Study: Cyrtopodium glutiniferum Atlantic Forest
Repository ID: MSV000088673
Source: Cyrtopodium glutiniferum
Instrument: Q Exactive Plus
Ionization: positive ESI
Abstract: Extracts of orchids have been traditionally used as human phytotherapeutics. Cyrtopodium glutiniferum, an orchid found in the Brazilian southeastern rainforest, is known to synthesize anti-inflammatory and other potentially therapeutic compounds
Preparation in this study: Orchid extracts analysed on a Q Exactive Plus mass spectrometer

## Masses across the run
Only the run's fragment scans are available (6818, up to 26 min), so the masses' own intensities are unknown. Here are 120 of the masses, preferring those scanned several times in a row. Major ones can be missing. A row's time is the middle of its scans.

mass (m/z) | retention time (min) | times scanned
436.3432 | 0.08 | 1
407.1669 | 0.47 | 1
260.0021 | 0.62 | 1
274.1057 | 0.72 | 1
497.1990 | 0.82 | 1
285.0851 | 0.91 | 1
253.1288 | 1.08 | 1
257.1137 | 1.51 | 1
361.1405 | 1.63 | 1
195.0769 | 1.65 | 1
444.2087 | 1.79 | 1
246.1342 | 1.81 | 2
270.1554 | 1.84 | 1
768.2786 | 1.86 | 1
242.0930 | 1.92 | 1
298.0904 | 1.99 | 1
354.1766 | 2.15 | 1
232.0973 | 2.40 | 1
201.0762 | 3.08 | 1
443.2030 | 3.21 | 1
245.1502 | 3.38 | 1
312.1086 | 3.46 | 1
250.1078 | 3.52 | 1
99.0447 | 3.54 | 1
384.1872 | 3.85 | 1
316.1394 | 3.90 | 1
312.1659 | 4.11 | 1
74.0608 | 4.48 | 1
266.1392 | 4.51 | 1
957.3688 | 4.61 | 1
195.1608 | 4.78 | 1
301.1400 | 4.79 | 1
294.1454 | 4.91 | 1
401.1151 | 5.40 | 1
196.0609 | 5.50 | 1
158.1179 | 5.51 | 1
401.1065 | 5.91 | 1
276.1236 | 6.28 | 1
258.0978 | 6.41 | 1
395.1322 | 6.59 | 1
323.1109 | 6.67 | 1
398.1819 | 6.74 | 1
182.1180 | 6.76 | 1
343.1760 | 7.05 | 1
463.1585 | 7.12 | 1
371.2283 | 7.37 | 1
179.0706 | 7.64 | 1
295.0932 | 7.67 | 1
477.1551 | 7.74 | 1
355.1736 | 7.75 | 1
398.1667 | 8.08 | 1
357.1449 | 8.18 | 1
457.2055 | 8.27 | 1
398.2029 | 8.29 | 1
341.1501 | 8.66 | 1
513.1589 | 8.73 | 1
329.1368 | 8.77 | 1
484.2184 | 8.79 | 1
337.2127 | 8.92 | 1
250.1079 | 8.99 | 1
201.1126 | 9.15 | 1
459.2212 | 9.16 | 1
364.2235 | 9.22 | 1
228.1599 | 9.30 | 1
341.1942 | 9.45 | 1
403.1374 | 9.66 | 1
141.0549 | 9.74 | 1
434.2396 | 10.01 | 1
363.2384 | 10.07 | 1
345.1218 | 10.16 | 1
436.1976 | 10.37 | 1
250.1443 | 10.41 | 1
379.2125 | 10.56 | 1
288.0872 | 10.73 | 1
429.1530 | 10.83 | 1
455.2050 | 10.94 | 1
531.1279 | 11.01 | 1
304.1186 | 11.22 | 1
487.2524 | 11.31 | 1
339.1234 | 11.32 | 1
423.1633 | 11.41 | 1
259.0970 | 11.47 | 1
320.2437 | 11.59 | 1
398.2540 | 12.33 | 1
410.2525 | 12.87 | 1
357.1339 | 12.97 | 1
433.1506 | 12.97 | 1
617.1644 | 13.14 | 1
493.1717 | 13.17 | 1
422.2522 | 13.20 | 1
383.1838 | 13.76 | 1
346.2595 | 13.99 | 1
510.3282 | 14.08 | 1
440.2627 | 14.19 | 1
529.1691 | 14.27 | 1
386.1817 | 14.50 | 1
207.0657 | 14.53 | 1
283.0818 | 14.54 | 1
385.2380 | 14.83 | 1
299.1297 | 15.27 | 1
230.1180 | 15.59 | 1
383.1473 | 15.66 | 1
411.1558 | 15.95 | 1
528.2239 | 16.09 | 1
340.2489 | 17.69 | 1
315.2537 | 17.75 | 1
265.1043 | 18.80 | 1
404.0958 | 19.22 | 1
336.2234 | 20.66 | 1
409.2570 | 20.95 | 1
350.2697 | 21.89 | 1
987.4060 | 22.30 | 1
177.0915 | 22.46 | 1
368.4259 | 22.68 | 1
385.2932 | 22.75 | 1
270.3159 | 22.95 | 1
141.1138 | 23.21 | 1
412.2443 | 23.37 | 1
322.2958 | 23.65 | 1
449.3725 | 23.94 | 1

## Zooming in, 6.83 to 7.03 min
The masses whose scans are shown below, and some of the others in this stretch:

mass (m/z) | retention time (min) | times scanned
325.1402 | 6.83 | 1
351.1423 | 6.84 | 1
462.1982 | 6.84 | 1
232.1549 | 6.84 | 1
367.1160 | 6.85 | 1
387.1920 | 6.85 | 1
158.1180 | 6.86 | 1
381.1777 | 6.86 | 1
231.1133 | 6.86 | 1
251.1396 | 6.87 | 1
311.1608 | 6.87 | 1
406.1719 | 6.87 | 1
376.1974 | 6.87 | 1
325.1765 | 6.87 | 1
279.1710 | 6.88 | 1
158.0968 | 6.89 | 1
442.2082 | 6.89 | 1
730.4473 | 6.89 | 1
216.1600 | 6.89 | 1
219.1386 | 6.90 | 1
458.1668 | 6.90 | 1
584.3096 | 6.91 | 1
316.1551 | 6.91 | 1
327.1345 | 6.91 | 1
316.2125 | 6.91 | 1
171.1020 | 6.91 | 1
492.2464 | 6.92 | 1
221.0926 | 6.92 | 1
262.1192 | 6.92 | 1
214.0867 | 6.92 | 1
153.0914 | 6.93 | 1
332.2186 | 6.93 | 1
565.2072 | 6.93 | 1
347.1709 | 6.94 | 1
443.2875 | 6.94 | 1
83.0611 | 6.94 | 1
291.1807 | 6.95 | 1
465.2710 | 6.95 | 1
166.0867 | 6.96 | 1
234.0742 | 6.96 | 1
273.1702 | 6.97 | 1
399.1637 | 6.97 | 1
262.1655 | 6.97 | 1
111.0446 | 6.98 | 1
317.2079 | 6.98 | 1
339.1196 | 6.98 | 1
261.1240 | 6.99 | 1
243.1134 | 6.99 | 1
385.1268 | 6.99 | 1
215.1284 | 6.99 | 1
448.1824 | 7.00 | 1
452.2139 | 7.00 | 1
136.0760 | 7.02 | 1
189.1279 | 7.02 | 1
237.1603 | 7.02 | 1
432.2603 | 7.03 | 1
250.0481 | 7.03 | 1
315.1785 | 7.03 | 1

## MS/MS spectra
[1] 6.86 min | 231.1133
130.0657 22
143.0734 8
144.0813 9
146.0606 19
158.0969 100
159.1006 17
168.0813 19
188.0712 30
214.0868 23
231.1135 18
Neutral formula C13H14N2O2 ([M+H]+); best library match Tetrahydroharman-3-carboxylic acid, SMILES CC1NC(C(=O)O)Cc2c1[nH]c1ccccc21. Belongs to Harmala alkaloids.
Peaks: 130.0657: C9H8N+ indolylmethyl (quinolinium); 144.0813: C10H10N+; 146.0606: C9H8NO+; 158.0969: C11H12N+; 168.0813: C12H10N+; 188.0712: C11H10NO2+; 214.0868: C13H12NO2+; 231.1135: precursor

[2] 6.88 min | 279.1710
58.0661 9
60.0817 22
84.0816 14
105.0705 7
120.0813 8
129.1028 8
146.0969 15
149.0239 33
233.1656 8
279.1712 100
C15H23N2O3+; most likely C15H23N2O3 as [M]+. No structure assigned. Confidence 0.80. Class: Carboxylic acids and derivatives.
Peaks: 58.0661: C3H8N+; 60.0817: C3H10N+; 84.0816: C5H10N+; 105.0705: C8H9+; 120.0813: C8H10N+; 129.1028: C6H13N2O+; 146.0969: C10H12N+; 149.0239: C8H5O3+; 233.1656: C14H21N2O+; 279.1712: precursor
Structure candidates for C15H23N2O3 [M]+, most likely first: CC(C(=O)NC(Cc1ccccc1)C(=O)O)[N+](C)(C)C (in silico) (16%); none of these (84%)

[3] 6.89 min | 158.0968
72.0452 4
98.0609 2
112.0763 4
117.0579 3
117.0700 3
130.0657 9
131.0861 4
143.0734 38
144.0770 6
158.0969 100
Ion formula C11H12N+; adduct and structure open. May be an in-source fragment. Confidence 0.94.
Peaks: 117.0700: C9H9+; 130.0657: C9H8N+; 131.0861: C10H11+; 143.0734: C10H9N+•; 158.0969: precursor

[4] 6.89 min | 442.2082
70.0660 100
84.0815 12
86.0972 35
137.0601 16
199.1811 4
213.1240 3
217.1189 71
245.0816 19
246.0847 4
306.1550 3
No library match. No formula scored well. Small ions: 86.0972 C5H12N+, 84.0815 C5H10N+. Commonly read as 86.0972 (leucine or isoleucine immonium), though other structures fit.

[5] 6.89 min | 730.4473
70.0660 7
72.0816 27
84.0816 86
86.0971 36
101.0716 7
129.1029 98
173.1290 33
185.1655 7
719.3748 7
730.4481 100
C32H60N9O10+; most likely C32H59N9O10 as [M+H]+. No structure assigned. Confidence 0.95. Class: Carboxylic acids and derivatives.
Peaks: 70.0660: C4H8N+; 72.0816: C4H10N+; 84.0816: C5H10N+; 86.0971: C5H12N+; 101.0716: C4H9N2O+; 129.1029: C6H13N2O+; 173.1290: C8H17N2O2+; 185.1655: C10H21N2O+; 730.4481: precursor

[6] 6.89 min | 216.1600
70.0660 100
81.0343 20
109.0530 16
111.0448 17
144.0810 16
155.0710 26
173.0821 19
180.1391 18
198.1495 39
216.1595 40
C11H22NO3+; most likely C11H21NO3 as [M+H]+. No structure assigned. Confidence 0.80.
Peaks: 70.0660: C4H8N+; 81.0343: C5H5O+; 109.0530: C6H7NO+•; 111.0448: C6H7O2+; 180.1391: C11H18NO+; 198.1495: C11H20NO2+; 216.1595: precursor

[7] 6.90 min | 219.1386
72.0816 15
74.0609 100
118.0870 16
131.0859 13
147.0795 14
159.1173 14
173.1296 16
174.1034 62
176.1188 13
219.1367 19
Best ion formula, uncertain: C14H19O2+.

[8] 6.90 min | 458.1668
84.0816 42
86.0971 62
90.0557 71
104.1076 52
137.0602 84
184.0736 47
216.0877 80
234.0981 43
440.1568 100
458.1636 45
Ion C20H28NO11+; neutral C20H27NO11, RDBE 8; structure open.
Peaks: 84.0816: C5H10N+; 86.0971: C5H12N+; 90.0557: C3H8NO2+; 104.1076: C5H14NO+; 137.0602: C8H9O2+; 216.0877: C9H14NO5+; 234.0981: C9H16NO6+; 440.1568: C20H26NO10+; 458.1636: precursor

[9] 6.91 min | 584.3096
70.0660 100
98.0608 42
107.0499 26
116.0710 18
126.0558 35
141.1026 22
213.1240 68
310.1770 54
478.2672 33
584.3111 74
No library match. No formula scored well. Small ions: 141.1026 C7H13N2O+, 126.0558 C6H8NO2+, 116.0710 C5H10NO2+, 107.0499 C7H7O+, 98.0608 C5H8NO+.

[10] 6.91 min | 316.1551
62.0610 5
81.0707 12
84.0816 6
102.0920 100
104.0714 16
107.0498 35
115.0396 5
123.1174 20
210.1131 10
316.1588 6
Ion formula C18H22NO4+; adduct and structure open. Confidence 0.99.
Peaks: 62.0610: C2H8NO+; 81.0707: C6H9+; 84.0816: C5H10N+; 102.0920: C5H12NO+; 104.0714: C4H10NO2+; 107.0498: C7H7O+; 115.0396: C5H7O3+; 123.1174: C9H15+; 210.1131: C11H16NO3+; 316.1588: precursor

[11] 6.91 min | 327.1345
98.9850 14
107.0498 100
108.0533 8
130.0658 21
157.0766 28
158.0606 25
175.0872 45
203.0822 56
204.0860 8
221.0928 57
C18H19N2O4+; most likely C18H18N2O4 as [M+H]+. No structure assigned. Confidence 0.97.
Peaks: 107.0498: C7H7O+; 130.0658: C9H8N+; 157.0766: C10H9N2+; 158.0606: C10H8NO+; 175.0872: C10H11N2O+; 203.0822: C11H11N2O2+; 221.0928: C11H13N2O3+

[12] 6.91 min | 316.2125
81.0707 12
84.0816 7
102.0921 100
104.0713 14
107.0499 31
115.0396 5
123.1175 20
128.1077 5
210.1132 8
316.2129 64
C16H30NO5+; most likely C16H29NO5 as [M+H]+. No structure assigned. Confidence 0.87.
Peaks: 81.0707: C6H9+; 84.0816: C5H10N+; 102.0921: C5H12NO+; 104.0713: C4H10NO2+; 107.0499: C7H7O+; 115.0396: C5H7O3+; 123.1175: C9H15+; 128.1077: C7H14NO+; 316.2129: precursor
Structure candidates for C16H29NO5 [M+H]+, most likely first: COC(=O)CCC(=O)OCCN1C(C)(C)CC(O)CC1(C)C (11%); CC1(C)CC(OC(=O)CCCC(=O)O)CC(C)(C)N1CCO (in silico) (3%); COC(=O)CCC(=O)OC1CC(C)(C)N(CCO)C(C)(C)C1 (in silico) (3%); none of these (83%)

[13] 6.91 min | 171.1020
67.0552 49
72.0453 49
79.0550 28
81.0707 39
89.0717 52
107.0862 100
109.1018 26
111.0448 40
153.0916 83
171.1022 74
C9H15O3+; most likely C9H14O3 as [M+H]+. No structure assigned. Confidence 0.96.
Peaks: 67.0552: C5H7+; 79.0550: C6H7+; 81.0707: C6H9+; 107.0862: C8H11+; 109.1018: C8H13+; 111.0448: C6H7O2+; 153.0916: C9H13O2+; 171.1022: precursor

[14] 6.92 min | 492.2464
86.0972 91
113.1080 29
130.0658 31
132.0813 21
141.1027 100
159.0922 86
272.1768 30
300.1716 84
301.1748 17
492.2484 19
C23H34N5O7+; most likely C23H33N5O7 as [M+H]+. No structure assigned. Confidence 1.00. Class: Polypeptides.
Peaks: 86.0972: C5H12N+; 113.1080: C6H13N2+; 130.0658: C9H8N+; 132.0813: C9H10N+; 141.1027: C7H13N2O+; 159.0922: C10H11N2+; 272.1768: C16H22N3O+; 300.1716: C17H22N3O2+; 492.2484: precursor
Structure candidates for C23H33N5O7 [M+H]+, most likely first: CCC(C)C(N)C(=O)NC(Cc1c[nH]c2ccccc12)C(=O)NC(CO)C(=O)NC(CO)C(=O)O (in silico) (17%); none of these (83%)

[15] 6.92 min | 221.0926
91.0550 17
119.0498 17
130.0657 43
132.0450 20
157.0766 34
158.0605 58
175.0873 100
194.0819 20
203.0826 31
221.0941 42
Ion formula C11H13N2O3+; adduct and structure open. Confidence 1.00.
Peaks: 91.0550: C7H7+; 119.0498: C8H7O+; 130.0657: C9H8N+; 132.0450: C8H6NO+; 157.0766: C10H9N2+; 158.0605: C10H8NO+; 175.0873: C10H11N2O+; 194.0819: C10H12NO3+; 203.0826: C11H11N2O2+; 221.0941: precursor

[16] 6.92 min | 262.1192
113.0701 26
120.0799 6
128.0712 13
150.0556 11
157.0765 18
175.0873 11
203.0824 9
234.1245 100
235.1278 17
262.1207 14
C13H16N3O3+; most likely C13H15N3O3 as [M+H]+. No structure assigned. Confidence 0.94.
Peaks: 128.0712: C6H10NO2+; 150.0556: C8H8NO2+; 157.0765: C10H9N2+; 175.0873: C10H11N2O+; 203.0824: C11H11N2O2+; 234.1245: C12H16N3O2+; 262.1207: precursor

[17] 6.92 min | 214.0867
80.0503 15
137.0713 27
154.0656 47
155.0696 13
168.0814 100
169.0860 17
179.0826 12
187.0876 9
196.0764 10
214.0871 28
Elutes with scan 1, and together they fit one molecule, C13H14N2O2, as [M+H]+ there and [M+H-NH3]+ here. That would make the ion C13H12NO2+.
Peaks: 80.0503: C5H6N+; 154.0656: C11H8N+; 168.0814: C12H10N+; 196.0764: C13H10NO+; 214.0871: precursor

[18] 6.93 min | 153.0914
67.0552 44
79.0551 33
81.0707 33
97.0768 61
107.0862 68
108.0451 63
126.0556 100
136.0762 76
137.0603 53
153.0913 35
C9H13O2+; most likely C9H12O2 as [M+H]+. No structure assigned.

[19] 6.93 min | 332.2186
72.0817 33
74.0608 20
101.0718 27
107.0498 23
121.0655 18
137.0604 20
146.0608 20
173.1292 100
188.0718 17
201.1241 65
Best ion formula, uncertain: C15H30N3O5+. Confidence 0.60.
Peaks: 72.0817: C4H10N+; 74.0608: C3H8NO+; 101.0718: C4H9N2O+; 107.0498: C7H7O+; 121.0655: C8H9O+; 137.0604: C8H9O2+; 146.0608: C9H8NO+; 173.1292: C8H17N2O2+; 201.1241: C9H17N2O3+
Structure candidates for C15H29N3O5 [M+H]+, most likely first: Thr-Val-Leu, CC(C)CC(NC(=O)C(NC(=O)C(N)C(C)O)C(C)C)C(=O)O (19%); Ser-Leu-Ile, CCC(C)C(NC(=O)C(CC(C)C)NC(=O)C(N)CO)C(=O)O (7%); Ser-Leu-Leu, CC(C)CC(NC(=O)C(CC(C)C)NC(=O)C(N)CO)C(=O)O (6%); Ser-Ile-Ile, CCC(C)C(NC(=O)C(NC(=O)C(N)CO)C(C)CC)C(=O)O (6%); Thr-Val-Ile, CCC(C)C(NC(=O)C(NC(=O)C(N)C(C)O)C(C)C)C(=O)O (4%); none of these (58%)

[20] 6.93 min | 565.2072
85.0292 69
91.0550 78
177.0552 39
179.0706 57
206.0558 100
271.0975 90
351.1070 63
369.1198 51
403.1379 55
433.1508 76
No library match. No formula scored well. Small ions: 91.0550 C7H7+, 85.0292 C4H5O2+. Commonly read as 91.0550 (benzyl or tropylium), though other structures fit.

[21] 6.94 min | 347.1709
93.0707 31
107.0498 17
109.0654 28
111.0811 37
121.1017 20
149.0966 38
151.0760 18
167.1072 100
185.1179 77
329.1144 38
C16H27O8+; most likely C16H26O8 as [M+H]+. No structure assigned. Confidence 0.95.
Peaks: 93.0707: C7H9+; 107.0498: C7H7O+; 109.0654: C7H9O+; 111.0811: C7H11O+; 121.1017: C9H13+; 149.0966: C10H13O+; 151.0760: C9H11O2+; 167.1072: C10H15O2+; 185.1179: C10H17O3+

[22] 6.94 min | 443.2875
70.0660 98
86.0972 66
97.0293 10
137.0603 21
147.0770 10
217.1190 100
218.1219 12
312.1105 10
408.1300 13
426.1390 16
[M+H]+ of C21H38N4O6; a weak lead is CCC(C)C(N)C(=O)NC(C(=O)N1CCCC1C(=O)NC(CC(C)C)C(=O)O)C(C)O or something close to it. Confidence 0.51.
Peaks: 70.0660: C4H8N+; 86.0972: C5H12N+; 97.0293: C5H5O2+; 137.0603: C8H9O2+; 147.0770: C5H11N2O3+; 217.1190: C9H17N2O4+

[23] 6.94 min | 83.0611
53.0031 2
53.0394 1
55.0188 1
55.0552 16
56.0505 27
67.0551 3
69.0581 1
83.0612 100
Best ion formula, uncertain: C4H7N2+. Confidence 0.83.
Peaks: 56.0505: C3H6N+; 83.0612: precursor
Structure candidates for C4H6N2 [M+H]+, most likely first: Fomepizole, Cc1cn[nH]c1 (9%); 4-methylimidazole, Cc1cnc[nH]1 (7%); 1-Methylimidazole, Cn1ccnc1 (5%); 2-Methylimidazole, Cc1ncc[nH]1 (4%); none of these (75%)

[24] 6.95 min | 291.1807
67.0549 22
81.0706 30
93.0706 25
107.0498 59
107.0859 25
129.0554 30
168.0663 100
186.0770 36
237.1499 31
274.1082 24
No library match. No formula scored well. Mass differences fit 3 H2O to 237.1499. Small ions: 129.0554 C6H9O3+, 81.0706 C6H9+, 67.0549 C5H7+.

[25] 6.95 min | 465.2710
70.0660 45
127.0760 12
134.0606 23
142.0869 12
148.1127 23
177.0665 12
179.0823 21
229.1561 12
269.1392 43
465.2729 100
Appears at about the same time as scan 22, and the two masses fit one molecule, C21H38N4O6, as [M+H]+ there and [M+Na]+ here. The ion is then C21H38N4NaO6+.
Peaks: 70.0660: C4H8N+; 127.0760: C7H11O2+; 134.0606: C8H8NO+; 142.0869: C7H12NO2+; 148.1127: C10H14N+; 177.0665: C9H9N2O2+; 179.0823: C9H11N2O2+; 229.1561: C11H21N2O3+; 269.1392: C14H21O5+; 465.2729: precursor

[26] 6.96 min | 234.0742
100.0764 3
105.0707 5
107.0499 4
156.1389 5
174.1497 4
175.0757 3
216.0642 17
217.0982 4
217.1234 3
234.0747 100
C10H13NNaO4+; most likely C10H13NO4 as [M+Na]+. No structure assigned. Confidence 0.93.
Peaks: 100.0764: C5H10NO+; 105.0707: C8H9+; 107.0499: C7H7O+; 216.0642: C10H11NNaO3+; 234.0747: precursor

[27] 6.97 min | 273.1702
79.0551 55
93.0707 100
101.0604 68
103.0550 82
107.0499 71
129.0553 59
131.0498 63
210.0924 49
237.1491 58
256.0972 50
Best ion formula, uncertain: C14H25O5+. Confidence 0.86.
Peaks: 79.0551: C6H7+; 93.0707: C7H9+; 101.0604: C5H9O2+; 103.0550: C8H7+; 107.0499: C7H7O+; 129.0553: C6H9O3+; 131.0498: C9H7O+; 237.1491: C14H21O3+

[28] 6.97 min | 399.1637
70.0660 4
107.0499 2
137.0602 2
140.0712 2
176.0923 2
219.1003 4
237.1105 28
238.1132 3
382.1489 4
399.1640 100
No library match. No formula scored well. Mass differences fit C6H10O5 to 237.1105, C6H12O6 to 219.1003. Small ions: 140.0712 C7H10NO2+, 107.0499 C7H7O+.

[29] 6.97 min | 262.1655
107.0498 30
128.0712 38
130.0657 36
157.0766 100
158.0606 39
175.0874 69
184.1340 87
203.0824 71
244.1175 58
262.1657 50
Best ion formula, uncertain: C12H24NO5+. This scan alone may not settle the call.

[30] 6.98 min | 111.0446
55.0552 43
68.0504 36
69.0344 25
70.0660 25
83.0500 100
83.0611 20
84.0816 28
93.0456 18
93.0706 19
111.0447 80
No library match. No formula scored well. Mass differences fit CO to 83.0500, C2H2O to 69.0344. Small ions: 83.0500 C5H7O+.

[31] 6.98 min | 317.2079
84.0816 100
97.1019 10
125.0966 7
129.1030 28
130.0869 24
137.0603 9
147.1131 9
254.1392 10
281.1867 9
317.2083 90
C15H29N2O5+; most likely C15H28N2O5 as [M+H]+. No structure assigned. Confidence 0.94. Class: Carboxylic acids and derivatives.
Peaks: 84.0816: C5H10N+; 97.1019: C7H13+; 125.0966: C8H13O+; 129.1030: C6H13N2O+; 130.0869: C6H12NO2+; 137.0603: C8H9O2+; 147.1131: C6H15N2O2+; 254.1392: C13H20NO4+; 281.1867: C15H25N2O3+; 317.2083: precursor
Structure candidates for C15H28N2O5 [M+H]+, most likely first: 9-[[(1S)-5-amino-1-carboxypentyl]amino]-9-oxononanoic acid, NCCCCC(NC(=O)CCCCCCCC(=O)O)C(=O)O (in silico) (15%); 9-[[(5S)-5-amino-5-carboxypentyl]amino]-9-oxononanoic acid, NC(CCCCNC(=O)CCCCCCCC(=O)O)C(=O)O (7%); none of these (78%)

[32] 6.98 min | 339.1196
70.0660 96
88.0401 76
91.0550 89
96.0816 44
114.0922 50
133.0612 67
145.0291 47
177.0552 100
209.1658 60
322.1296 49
C15H19N2O7+; most likely C15H18N2O7 as [M+H]+. No structure assigned. Confidence 0.84.
Peaks: 70.0660: C4H8N+; 88.0401: C3H6NO2+; 91.0550: C7H7+; 96.0816: C6H10N+; 114.0922: C6H12NO+; 133.0612: C4H9N2O3+; 145.0291: C9H5O2+; 177.0552: C10H9O3+

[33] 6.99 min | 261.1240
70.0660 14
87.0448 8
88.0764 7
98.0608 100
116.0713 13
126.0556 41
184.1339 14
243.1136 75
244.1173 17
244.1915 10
Ion formula C14H17N2O3+; adduct and structure open. Confidence 1.00.
Peaks: 70.0660: C4H8N+; 87.0448: C4H7O2+; 88.0764: C4H10NO+; 98.0608: C5H8NO+; 116.0713: C5H10NO2+; 126.0556: C6H8NO2+; 243.1136: C14H15N2O2+

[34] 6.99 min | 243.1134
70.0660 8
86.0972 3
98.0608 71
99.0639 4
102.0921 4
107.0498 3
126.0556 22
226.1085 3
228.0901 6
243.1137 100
Ion formula C14H15N2O2+; adduct and structure open. Confidence 1.00.
Peaks: 70.0660: C4H8N+; 98.0608: C5H8NO+; 126.0556: C6H8NO2+; 243.1137: precursor

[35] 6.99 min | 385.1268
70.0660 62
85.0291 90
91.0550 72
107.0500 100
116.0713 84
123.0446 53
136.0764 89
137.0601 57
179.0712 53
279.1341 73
Elutes with scan 21, and together they fit one molecule, C16H26O8, as [M+H]+ there and [M+K]+ here. From this scan alone: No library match. No formula scored well. Small ions: 136.0764 C8H10NO+, 123.0446 C7H7O2+, 116.0713 C5H10NO2+, 107.0500 C7H7O+, 91.0550 C7H7+, 85.0291 C4H5O2+. Commonly read as 136.0764 (tyrosine immonium), 91.0550 (benzyl or tropylium), though other structures fit.

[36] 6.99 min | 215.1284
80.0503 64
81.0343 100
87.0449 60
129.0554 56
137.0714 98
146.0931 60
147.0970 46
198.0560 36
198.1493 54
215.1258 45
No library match. No formula scored well. Small ions: 146.0931 C5H12N3O2+, 129.0554 C6H9O3+, 87.0449 C4H7O2+, 81.0343 C5H5O+, 80.0503 C5H6N+.

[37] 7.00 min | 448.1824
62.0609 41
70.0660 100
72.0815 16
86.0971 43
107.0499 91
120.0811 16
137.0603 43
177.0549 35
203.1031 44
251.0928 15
Ion formula C19H30NO11+; adduct and structure open. This scan alone may not settle the call. Confidence 0.94.
Peaks: 107.0499: C7H7O+; 137.0603: C8H9O2+; 177.0549: C10H9O3+; 251.0928: C13H15O5+

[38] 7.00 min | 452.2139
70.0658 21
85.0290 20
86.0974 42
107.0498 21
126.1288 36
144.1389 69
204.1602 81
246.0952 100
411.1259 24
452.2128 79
Best ion formula, uncertain: C19H34NO11+. This ion alone may not settle the call. Confidence 0.80.
Peaks: 70.0658: C4H8N+; 85.0290: C4H5O2+; 86.0974: C5H12N+; 107.0498: C7H7O+; 126.1288: C8H16N+; 144.1389: C8H18NO+; 204.1602: C10H22NO3+; 452.2128: precursor

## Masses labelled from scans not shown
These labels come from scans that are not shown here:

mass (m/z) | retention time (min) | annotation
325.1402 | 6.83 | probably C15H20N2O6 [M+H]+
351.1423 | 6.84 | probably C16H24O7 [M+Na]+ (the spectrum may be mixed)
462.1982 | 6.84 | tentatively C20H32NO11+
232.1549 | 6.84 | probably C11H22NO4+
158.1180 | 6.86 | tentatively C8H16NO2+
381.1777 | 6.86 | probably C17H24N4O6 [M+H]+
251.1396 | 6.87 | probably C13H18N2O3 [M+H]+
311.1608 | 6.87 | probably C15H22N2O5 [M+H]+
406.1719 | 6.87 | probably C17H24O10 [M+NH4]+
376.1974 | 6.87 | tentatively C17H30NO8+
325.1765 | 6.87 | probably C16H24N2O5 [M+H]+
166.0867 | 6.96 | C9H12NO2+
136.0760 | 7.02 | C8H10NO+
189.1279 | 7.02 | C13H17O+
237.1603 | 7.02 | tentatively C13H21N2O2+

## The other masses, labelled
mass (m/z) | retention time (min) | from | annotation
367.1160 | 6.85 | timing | probably [M+K]+ of the molecule that gives 351.1423 (C16H24O7)
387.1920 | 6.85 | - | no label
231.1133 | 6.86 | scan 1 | putatively Tetrahydroharman-3-carboxylic acid, C13H14N2O2 [M+H]+
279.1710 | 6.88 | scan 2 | probably C15H23N2O3 [M]+
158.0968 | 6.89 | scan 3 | C11H12N+
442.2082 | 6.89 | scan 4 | no label
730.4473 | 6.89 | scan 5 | probably C32H59N9O10 [M+H]+
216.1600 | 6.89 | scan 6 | probably C11H21NO3 [M+H]+
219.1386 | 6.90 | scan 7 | tentatively C14H19O2+
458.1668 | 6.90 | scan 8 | C20H28NO11+
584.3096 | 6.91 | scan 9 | no label
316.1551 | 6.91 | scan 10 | C18H22NO4+
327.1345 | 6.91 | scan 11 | probably C18H18N2O4 [M+H]+
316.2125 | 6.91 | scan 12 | probably C16H29NO5 [M+H]+
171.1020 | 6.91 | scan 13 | probably C9H14O3 [M+H]+
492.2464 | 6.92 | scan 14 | probably C23H33N5O7 [M+H]+
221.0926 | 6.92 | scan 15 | C11H13N2O3+
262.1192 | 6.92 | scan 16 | probably C13H15N3O3 [M+H]+
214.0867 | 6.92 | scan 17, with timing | probably [M+H-NH3]+ of the molecule that gives 231.1133 (putatively Tetrahydroharman-3-carboxylic acid)
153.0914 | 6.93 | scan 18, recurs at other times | probably C9H12O2 [M+H]+ (perhaps background, or a peak's tail)
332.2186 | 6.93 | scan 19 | tentatively C15H30N3O5+
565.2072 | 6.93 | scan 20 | no label
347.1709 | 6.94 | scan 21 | probably C16H26O8 [M+H]+
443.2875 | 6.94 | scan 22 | tentatively CCC(C)C(N)C(=O)NC(C(=O)N1CCCC1C(=O)NC(CC(C)C)C(=O)O)C(C)O or an isomer, C21H38N4O6 [M+H]+
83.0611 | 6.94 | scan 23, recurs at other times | tentatively C4H7N2+ (perhaps background, or a peak's tail)
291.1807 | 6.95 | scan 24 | no label
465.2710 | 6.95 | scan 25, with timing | probably [M+Na]+ of the molecule that gives 443.2875 (C21H38N4O6)
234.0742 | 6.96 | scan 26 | probably C10H13NO4 [M+Na]+
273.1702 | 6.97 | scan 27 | tentatively C14H25O5+
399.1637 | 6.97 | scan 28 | no label
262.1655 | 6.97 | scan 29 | tentatively C12H24NO5+
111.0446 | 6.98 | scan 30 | no label
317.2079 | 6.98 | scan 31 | probably C15H28N2O5 [M+H]+
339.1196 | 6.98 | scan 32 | probably C15H18N2O7 [M+H]+
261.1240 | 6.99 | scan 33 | C14H17N2O3+
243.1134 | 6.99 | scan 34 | C14H15N2O2+
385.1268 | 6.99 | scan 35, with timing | probably [M+K]+ of the molecule that gives 347.1709 (C16H26O8)
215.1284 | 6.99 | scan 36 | no label
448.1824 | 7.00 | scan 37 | probably C19H30NO11+
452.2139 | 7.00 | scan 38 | tentatively C19H34NO11+
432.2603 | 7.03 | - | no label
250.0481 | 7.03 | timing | probably [M+K]+ of the molecule that gives 234.0742 (C10H13NO4)
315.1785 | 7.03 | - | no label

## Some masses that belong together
- At 6.84 min, 2 masses probably come from one molecule, C16H24O7: 351.1423 [M+Na]+ and 367.1160 [M+K]+.
- At 6.86 min, 2 masses probably come from one molecule, putatively Tetrahydroharman-3-carboxylic acid (C13H14N2O2): 231.1133 [M+H]+ and 214.0867 [M+H-NH3]+.
- At 6.94 min, 2 masses probably come from one molecule, C16H26O8: 347.1709 [M+H]+ and 385.1268 [M+K]+.
- At 6.94 min, 2 masses probably come from one molecule, tentatively CCC(C)C(N)C(=O)NC(C(=O)N1CCCC1C(=O)NC(CC(C)C)C(=O)O)C(C)O or an isomer (C21H38N4O6): 443.2875 [M+H]+ and 465.2710 [M+Na]+.
- At 6.96 min, 2 masses probably come from one molecule, C10H13NO4: 234.0742 [M+Na]+ and 250.0481 [M+K]+.